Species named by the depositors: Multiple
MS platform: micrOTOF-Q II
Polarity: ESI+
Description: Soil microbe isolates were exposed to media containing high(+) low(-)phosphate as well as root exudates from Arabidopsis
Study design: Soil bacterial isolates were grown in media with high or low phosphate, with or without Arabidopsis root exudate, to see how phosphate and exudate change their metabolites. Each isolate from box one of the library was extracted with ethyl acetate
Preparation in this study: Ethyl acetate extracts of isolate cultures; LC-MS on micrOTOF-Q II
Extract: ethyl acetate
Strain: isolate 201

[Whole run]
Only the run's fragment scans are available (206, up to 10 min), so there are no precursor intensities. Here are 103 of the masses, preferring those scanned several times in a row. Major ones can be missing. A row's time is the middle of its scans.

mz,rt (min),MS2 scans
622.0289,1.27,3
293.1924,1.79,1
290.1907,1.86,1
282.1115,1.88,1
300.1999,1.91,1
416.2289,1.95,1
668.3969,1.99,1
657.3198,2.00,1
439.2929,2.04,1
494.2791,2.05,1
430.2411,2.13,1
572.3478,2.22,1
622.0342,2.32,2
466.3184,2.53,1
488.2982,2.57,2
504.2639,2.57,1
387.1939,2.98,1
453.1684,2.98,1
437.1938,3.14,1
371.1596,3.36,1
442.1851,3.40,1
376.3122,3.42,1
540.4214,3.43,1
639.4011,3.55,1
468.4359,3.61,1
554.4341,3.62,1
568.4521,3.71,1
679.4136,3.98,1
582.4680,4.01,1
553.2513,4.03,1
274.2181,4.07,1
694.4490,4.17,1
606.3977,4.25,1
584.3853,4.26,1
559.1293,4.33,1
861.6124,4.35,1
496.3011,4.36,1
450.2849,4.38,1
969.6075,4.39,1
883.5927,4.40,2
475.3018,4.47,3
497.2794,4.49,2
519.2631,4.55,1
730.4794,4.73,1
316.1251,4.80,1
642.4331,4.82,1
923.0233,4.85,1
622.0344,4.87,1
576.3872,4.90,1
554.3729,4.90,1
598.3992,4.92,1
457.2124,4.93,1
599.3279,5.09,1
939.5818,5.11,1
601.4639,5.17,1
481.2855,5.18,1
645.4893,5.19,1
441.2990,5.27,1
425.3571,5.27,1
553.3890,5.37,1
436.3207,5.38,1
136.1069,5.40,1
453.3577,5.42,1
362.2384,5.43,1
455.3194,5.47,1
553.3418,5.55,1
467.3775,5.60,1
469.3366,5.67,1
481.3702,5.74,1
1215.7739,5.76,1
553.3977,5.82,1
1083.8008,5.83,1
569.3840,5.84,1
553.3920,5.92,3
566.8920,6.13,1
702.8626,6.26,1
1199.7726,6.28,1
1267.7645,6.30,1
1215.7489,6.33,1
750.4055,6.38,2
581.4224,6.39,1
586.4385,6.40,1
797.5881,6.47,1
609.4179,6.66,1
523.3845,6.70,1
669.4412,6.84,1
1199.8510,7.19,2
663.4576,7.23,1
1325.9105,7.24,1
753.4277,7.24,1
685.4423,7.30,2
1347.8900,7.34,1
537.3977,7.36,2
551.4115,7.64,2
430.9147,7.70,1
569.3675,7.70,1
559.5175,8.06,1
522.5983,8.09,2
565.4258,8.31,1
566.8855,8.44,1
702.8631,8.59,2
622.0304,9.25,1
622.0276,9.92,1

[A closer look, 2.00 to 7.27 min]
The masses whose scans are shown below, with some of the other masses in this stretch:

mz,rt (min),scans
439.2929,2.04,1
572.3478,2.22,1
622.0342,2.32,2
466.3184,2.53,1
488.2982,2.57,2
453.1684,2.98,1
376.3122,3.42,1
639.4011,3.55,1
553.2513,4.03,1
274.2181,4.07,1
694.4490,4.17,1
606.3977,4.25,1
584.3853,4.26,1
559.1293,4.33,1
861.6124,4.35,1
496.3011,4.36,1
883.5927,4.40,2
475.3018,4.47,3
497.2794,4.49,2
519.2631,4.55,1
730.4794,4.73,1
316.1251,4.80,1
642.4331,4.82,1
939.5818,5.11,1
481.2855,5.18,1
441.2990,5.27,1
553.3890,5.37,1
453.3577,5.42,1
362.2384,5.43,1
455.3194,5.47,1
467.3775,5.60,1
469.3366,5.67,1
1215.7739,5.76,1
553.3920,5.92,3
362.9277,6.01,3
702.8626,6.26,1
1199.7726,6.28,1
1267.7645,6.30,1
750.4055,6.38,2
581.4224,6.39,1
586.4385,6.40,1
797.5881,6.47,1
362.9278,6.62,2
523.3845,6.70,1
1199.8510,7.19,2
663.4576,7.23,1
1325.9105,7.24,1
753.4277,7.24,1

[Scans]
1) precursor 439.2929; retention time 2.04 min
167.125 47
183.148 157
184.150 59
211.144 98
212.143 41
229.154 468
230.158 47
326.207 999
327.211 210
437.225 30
Likely formula C22H38N4O5 ([M+H]+, ion C22H39N4O5+). Class: Polypeptides.
Chance of each structure for C22H38N4O5 [M+H]+:
  9% CC(C)CC(N)C(=O)N1CCCC1C(=O)N1CCCC1C(=O)NC(CC(C)C)C(=O)O
  7% CCC(C)C(N)C(=O)N1CCCC1C(=O)N1CCCC1C(=O)NC(CC(C)C)C(=O)O (in silico)
  4% CCC(C)C(NC(=O)C1CCCN1C(=O)C1CCCN1C(=O)C(N)CC(C)C)C(=O)O (in silico)
  4% CCC(C)C(N)C(=O)N1CCCC1C(=O)N1CCCC1C(=O)NC(C(=O)O)C(C)CC (in silico)
  76% something else
Peak formulas, by exact mass:
  183.148 = C10H19N2O+
  211.144 = C11H19N2O2+
  212.143 = C15H18N+
  229.154 = C11H21N2O3+
  326.207 = C16H28N3O4+

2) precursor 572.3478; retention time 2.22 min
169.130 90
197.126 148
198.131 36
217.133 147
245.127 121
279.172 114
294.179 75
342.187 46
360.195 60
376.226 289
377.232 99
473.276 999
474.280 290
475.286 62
Likely formula C30H45N5O6 ([M+H]+, ion C30H46N5O6+). Class: Polypeptides.
Chance of each structure for C30H45N5O6 [M+H]+:
  56% CC(C)CC(NC(=O)C(Cc1ccccc1)NC(=O)C1CCCN1C(=O)C1CCCN1C(=O)C(N)C(C)C)C(=O)O
  5% CCC(C)C(NC(=O)C(Cc1ccccc1)NC(=O)C1CCCN1C(=O)C1CCCN1C(=O)C(N)C(C)C)C(=O)O (in silico)
  39% something else
Peak formulas, by exact mass:
  217.133 = C13H17N2O+
  360.195 = C19H26N3O4+
  473.276 = C25H37N4O5+
  475.286 = C25H39N4O5+

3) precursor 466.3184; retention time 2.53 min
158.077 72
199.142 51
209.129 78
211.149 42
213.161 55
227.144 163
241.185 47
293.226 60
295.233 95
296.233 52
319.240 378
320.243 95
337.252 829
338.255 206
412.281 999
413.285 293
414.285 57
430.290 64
Ion formula C26H44NO6+; adduct and structure open. Class: Steroids and steroid derivatives.
Peak formulas, by exact mass:
  211.149 = C16H19+
  213.161 = C16H21+
  227.144 = C16H19O+
  319.240 = C24H31+
  337.252 = C24H33O+
  430.290 = C26H40NO4+

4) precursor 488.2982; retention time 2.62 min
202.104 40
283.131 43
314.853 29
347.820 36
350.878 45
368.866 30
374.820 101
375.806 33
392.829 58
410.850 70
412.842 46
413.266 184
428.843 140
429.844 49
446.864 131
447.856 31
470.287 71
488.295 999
Tentative composition C26H43NNaO6+.

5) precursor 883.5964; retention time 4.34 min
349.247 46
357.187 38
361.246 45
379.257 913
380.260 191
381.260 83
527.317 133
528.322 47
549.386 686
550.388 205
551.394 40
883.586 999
Tentatively CCCCCCCC(CC(=O)NC(CO)C(=O)NC(CO)CC(C)C)OC(=O)CC(CCCCCCC)OC(=O)CC(CCCCCCC)OC1OC(C)C(O)C(O)C1O or a related isomer (C45H84N2O13, [M+Na]+).
Chance of each structure for C45H84N2O13 [M+Na]+:
  26% CCCCCCCC(CC(=O)NC(CO)C(=O)NC(CO)CC(C)C)OC(=O)CC(CCCCCCC)OC(=O)CC(CCCCCCC)OC1OC(C)C(O)C(O)C1O
  74% something else

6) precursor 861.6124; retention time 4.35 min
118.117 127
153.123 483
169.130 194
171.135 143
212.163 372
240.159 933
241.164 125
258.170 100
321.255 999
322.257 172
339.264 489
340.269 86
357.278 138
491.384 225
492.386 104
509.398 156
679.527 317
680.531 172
Appears at about the same time as scan 5, and the two masses fit one molecule, C45H84N2O13, as [M+Na]+ there and [M+H]+ here. Tentatively CCCCCCCC(CC(=O)NC(CO)C(=O)NC(CO)CC(C)C)OC(=O)CC(CCCCCCC)OC(=O)CC(CCCCCCC)OC1OC(C)C(O)C(O)C1O or a related isomer (C45H84N2O13, [M+H]+).
Chance of each structure for C45H84N2O13 [M+H]+:
  11% CCCCCCCC(CC(=O)NC(CO)C(=O)NC(CO)CC(C)C)OC(=O)CC(CCCCCCC)OC(=O)CC(CCCCCCC)OC1OC(C)C(O)C(O)C1O
  89% something else
Peak formulas, by exact mass:
  212.163 = C12H22NO2+
  240.159 = C13H22NO3+
  258.170 = C13H24NO4+
  339.264 = C19H35N2O3+
  491.384 = C29H51N2O4+
  509.398 = C29H53N2O5+

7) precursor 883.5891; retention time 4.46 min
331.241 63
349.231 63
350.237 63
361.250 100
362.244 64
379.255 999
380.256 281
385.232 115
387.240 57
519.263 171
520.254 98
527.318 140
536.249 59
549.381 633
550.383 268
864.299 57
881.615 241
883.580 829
Likely formula C45H84N2O13 ([M+Na]+, ion C45H84N2NaO13+).
Chance of each structure for C45H84N2O13 [M+Na]+:
  25% CCCCCCCC(CC(=O)NC(CO)C(=O)NC(CO)CC(C)C)OC(=O)CC(CCCCCCC)OC(=O)CC(CCCCCCC)OC1OC(C)C(O)C(O)C1O
  75% something else

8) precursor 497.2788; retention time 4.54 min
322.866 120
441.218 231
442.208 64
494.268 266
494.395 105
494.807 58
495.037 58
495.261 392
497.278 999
Tentative composition C28H43NaO4P+. Another ion of the same compound would help confirm this.

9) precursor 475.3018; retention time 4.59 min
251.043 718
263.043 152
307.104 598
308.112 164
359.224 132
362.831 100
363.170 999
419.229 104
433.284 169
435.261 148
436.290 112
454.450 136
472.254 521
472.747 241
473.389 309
Ion formula C28H44O4P+; adduct and structure open. A better scan would help confirm this.

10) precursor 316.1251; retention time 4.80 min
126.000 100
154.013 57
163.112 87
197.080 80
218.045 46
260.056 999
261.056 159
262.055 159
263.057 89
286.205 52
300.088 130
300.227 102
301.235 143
Likely Bumetrizole, Cc1cc(-n2nc3ccc(Cl)cc3n2)c(O)c(C(C)(C)C)c1 (C17H18ClN3O, [M+H]+). Class: Azoles. A better scan would help confirm this.
Chance of each structure for C17H18ClN3O [M+H]+:
  79% Bumetrizole, Cc1cc(-n2nc3ccc(Cl)cc3n2)c(O)c(C(C)(C)C)c1
  21% something else
Peak formulas, by exact mass:
  163.112 = C11H15O+
  260.056 = C13H11ClN3O+
  300.088 = C16H15ClN3O+

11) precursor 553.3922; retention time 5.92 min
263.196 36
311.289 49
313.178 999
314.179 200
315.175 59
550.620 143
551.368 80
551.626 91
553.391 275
Tentative composition C30H58NaO5S+.
Chance of each structure for C30H58O5S [M+Na]+:
  37% Didodecyl 3,3'-sulphinylbispropionate, CCCCCCCCCCCCOC(=O)CC[S+]([O-])CCC(=O)OCCCCCCCCCCCC
  63% something else
Peak formulas, by exact mass:
  313.178 = C15H30NaO3S+
  553.391 = C30H58NaO5S+ (precursor)

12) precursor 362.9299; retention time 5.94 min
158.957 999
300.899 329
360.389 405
Reads as salt cluster ion. A better scan would help confirm this.

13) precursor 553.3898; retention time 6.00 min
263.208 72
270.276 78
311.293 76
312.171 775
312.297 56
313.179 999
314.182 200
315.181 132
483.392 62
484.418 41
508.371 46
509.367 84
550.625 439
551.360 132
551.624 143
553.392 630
Tentative composition C30H58NaO5S+. A better scan would help confirm this.
Chance of each structure for C30H58O5S [M+Na]+:
  12% Didodecyl 3,3'-sulphinylbispropionate, CCCCCCCCCCCCOC(=O)CC[S+]([O-])CCC(=O)OCCCCCCCCCCCC
  4% CCCCCCCCCCCCC(C(=O)OC)S(=O)C(CCCCCCCCCCCC)C(=O)OC (in silico)
  84% something else
Peak formulas, by exact mass:
  311.293 = C20H39O2+
  313.179 = C15H30NaO3S+
  483.392 = C29H55O3S+
  553.392 = C30H58NaO5S+ (precursor)

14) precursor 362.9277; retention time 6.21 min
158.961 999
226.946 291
Reads as salt cluster ion. A better scan would help confirm this.

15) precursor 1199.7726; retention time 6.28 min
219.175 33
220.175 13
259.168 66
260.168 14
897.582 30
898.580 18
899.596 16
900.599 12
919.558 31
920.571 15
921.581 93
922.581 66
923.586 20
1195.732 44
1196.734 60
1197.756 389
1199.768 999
Tentative composition C73H108NaO12+.

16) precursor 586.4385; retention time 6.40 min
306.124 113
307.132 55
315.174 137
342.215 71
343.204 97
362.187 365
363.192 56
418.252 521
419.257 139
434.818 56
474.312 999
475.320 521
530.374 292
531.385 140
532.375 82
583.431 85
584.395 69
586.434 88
Likely formula C36H60NO3P ([M+H]+, ion C36H61NO3P+). Class: Benzene and substituted derivatives.
Chance of each structure for C36H60NO3P [M+H]+:
  11% CCCCN(CCCC)P(=O)(Oc1ccc(C(C)(C)C)cc1C(C)(C)C)Oc1ccc(C(C)(C)C)cc1C(C)(C)C (in silico)
  3% CC(C)(C)c1cc(C(C)(C)C)c(OP(N)(=O)Oc2c(C(C)(C)C)cc(C(C)(C)C)cc2C(C)(C)C)c(C(C)(C)C)c1 (in silico)
  86% something else
Peak formulas, by exact mass:
  342.215 = C18H33NO3P+
  362.187 = C20H29NO3P+
  418.252 = C24H37NO3P+
  474.312 = C28H45NO3P+
  530.374 = C32H53NO3P+
  586.434 = C36H61NO3P+ (precursor)

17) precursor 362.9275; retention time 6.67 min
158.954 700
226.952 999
Reads as salt cluster ion. A better scan would help confirm this.

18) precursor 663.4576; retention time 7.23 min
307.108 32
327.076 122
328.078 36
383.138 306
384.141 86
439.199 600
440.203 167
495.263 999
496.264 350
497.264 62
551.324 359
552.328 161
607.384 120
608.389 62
Likely Tris(2,4-di-tert-butylphenyl)phosphate, CC(C)(C)c1ccc(OP(=O)(Oc2ccc(C(C)(C)C)cc2C(C)(C)C)Oc2ccc(C(C)(C)C)cc2C(C)(C)C)c(C(C)(C)C)c1 (C42H63O4P, [M+H]+). Class: Organic phosphoric acids and derivatives.
Chance of each structure for C42H63O4P [M+H]+:
  84% Tris(2,4-di-tert-butylphenyl)phosphate, CC(C)(C)c1ccc(OP(=O)(Oc2ccc(C(C)(C)C)cc2C(C)(C)C)Oc2ccc(C(C)(C)C)cc2C(C)(C)C)c(C(C)(C)C)c1
  16% something else
Peak formulas, by exact mass:
  327.076 = C18H16O4P+
  383.138 = C22H24O4P+
  439.199 = C26H32O4P+
  495.263 = C30H40O4P+
  551.324 = C34H48O4P+
  607.384 = C38H56O4P+

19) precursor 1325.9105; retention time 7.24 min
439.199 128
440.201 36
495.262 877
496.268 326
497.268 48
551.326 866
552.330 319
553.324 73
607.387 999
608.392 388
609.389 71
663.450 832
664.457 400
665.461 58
Comes out with scan 18, and the two masses fit one molecule, C42H63O4P, as [M+H]+ there and [2M+H]+ here. The ion is then C84H127O8P2+.

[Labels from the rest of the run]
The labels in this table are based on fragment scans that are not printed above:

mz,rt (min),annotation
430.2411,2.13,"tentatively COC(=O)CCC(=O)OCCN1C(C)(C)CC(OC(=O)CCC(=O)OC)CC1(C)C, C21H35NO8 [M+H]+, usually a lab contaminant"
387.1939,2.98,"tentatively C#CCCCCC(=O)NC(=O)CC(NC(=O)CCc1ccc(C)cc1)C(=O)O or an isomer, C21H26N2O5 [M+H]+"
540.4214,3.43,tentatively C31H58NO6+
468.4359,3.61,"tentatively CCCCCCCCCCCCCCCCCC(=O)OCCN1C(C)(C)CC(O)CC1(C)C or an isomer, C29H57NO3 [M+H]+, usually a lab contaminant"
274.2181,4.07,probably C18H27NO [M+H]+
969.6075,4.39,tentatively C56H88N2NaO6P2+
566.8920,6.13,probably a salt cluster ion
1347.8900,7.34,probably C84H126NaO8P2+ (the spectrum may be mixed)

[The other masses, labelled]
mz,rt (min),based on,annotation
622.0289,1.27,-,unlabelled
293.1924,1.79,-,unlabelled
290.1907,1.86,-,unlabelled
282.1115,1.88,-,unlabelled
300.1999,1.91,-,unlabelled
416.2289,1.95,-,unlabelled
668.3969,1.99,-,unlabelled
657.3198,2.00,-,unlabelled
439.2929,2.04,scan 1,probably C22H38N4O5 [M+H]+
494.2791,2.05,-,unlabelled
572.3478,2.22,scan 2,probably C30H45N5O6 [M+H]+
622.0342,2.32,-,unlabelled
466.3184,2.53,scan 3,C26H44NO6+
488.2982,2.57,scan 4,tentatively C26H43NNaO6+
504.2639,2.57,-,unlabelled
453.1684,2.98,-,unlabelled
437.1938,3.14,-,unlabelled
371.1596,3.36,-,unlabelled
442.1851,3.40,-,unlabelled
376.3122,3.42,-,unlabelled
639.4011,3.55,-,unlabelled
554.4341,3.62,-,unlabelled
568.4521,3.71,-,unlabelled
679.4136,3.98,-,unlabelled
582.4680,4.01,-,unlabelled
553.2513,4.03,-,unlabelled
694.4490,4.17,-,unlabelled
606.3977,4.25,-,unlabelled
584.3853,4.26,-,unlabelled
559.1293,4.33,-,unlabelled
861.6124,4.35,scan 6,"tentatively CCCCCCCC(CC(=O)NC(CO)C(=O)NC(CO)CC(C)C)OC(=O)CC(CCCCCCC)OC(=O)CC(CCCCCCC)OC1OC(C)C(O)C(O)C1O or an isomer, C45H84N2O13 [M+H]+"
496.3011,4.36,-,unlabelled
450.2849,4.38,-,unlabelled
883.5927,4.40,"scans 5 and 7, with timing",probably [M+Na]+ of the molecule that gives 861.6124 (C45H84N2O13)
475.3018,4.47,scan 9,probably C28H44O4P+
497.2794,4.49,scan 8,tentatively C28H43NaO4P+
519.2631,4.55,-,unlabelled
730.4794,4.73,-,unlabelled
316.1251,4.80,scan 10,"likely Bumetrizole, C17H18ClN3O [M+H]+, usually a lab contaminant"
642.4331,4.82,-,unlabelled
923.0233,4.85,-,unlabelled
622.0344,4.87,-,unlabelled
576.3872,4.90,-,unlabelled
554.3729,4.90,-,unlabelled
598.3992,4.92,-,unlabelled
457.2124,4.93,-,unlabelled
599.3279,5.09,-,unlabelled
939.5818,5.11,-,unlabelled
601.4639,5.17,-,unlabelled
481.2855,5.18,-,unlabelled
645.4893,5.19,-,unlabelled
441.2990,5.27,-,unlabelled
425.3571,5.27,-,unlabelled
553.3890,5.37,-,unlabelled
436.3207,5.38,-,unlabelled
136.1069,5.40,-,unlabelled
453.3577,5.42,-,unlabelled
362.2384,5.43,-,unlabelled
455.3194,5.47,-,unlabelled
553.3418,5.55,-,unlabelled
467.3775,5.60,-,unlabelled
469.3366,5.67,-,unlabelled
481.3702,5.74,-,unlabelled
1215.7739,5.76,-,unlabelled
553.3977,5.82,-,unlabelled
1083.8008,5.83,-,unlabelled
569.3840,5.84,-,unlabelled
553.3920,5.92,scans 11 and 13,tentatively C30H58NaO5S+
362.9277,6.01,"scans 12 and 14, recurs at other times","probably a salt cluster ion (perhaps background, or a peak's tail)"
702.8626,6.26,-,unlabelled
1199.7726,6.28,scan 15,tentatively C73H108NaO12+
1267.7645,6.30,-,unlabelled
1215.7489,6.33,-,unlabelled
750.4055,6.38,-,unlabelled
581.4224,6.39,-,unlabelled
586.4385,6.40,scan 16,probably C36H60NO3P [M+H]+
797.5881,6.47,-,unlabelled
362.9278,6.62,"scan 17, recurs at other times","probably a salt cluster ion (perhaps background, or a peak's tail)"
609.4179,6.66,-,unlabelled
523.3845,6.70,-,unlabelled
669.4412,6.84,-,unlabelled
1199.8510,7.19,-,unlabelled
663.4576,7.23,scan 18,"likely Tris(2,4-di-tert-butylphenyl)phosphate, C42H63O4P [M+H]+, usually a lab contaminant"
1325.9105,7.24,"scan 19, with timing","probably [2M+H]+ of the molecule that gives 663.4576 (likely Tris(2,4-di-tert-butylphenyl)phosphate), usually a lab contaminant"
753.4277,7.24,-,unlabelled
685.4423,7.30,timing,"probably [M+Na]+ of the molecule that gives 663.4576 (likely Tris(2,4-di-tert-butylphenyl)phosphate), usually a lab contaminant"
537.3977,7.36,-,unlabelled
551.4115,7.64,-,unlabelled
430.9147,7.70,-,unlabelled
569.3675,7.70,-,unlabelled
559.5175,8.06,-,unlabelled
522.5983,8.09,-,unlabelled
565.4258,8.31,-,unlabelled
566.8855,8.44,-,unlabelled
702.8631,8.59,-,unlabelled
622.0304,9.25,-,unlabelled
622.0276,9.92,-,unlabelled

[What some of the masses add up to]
- At 4.35 min, 2 masses probably come from one molecule, tentatively CCCCCCCC(CC(=O)NC(CO)C(=O)NC(CO)CC(C)C)OC(=O)CC(CCCCCCC)OC(=O)CC(CCCCCCC)OC1OC(C)C(O)C(O)C1O or an isomer (C45H84N2O13): 861.6124 [M+H]+ and 883.5927 [M+Na]+.
- At 7.23 min, 3 masses probably come from one molecule, likely Tris(2,4-di-tert-butylphenyl)phosphate (C42H63O4P), usually a lab contaminant: 663.4576 [M+H]+, 685.4423 [M+Na]+ and 1325.9105 [2M+H]+.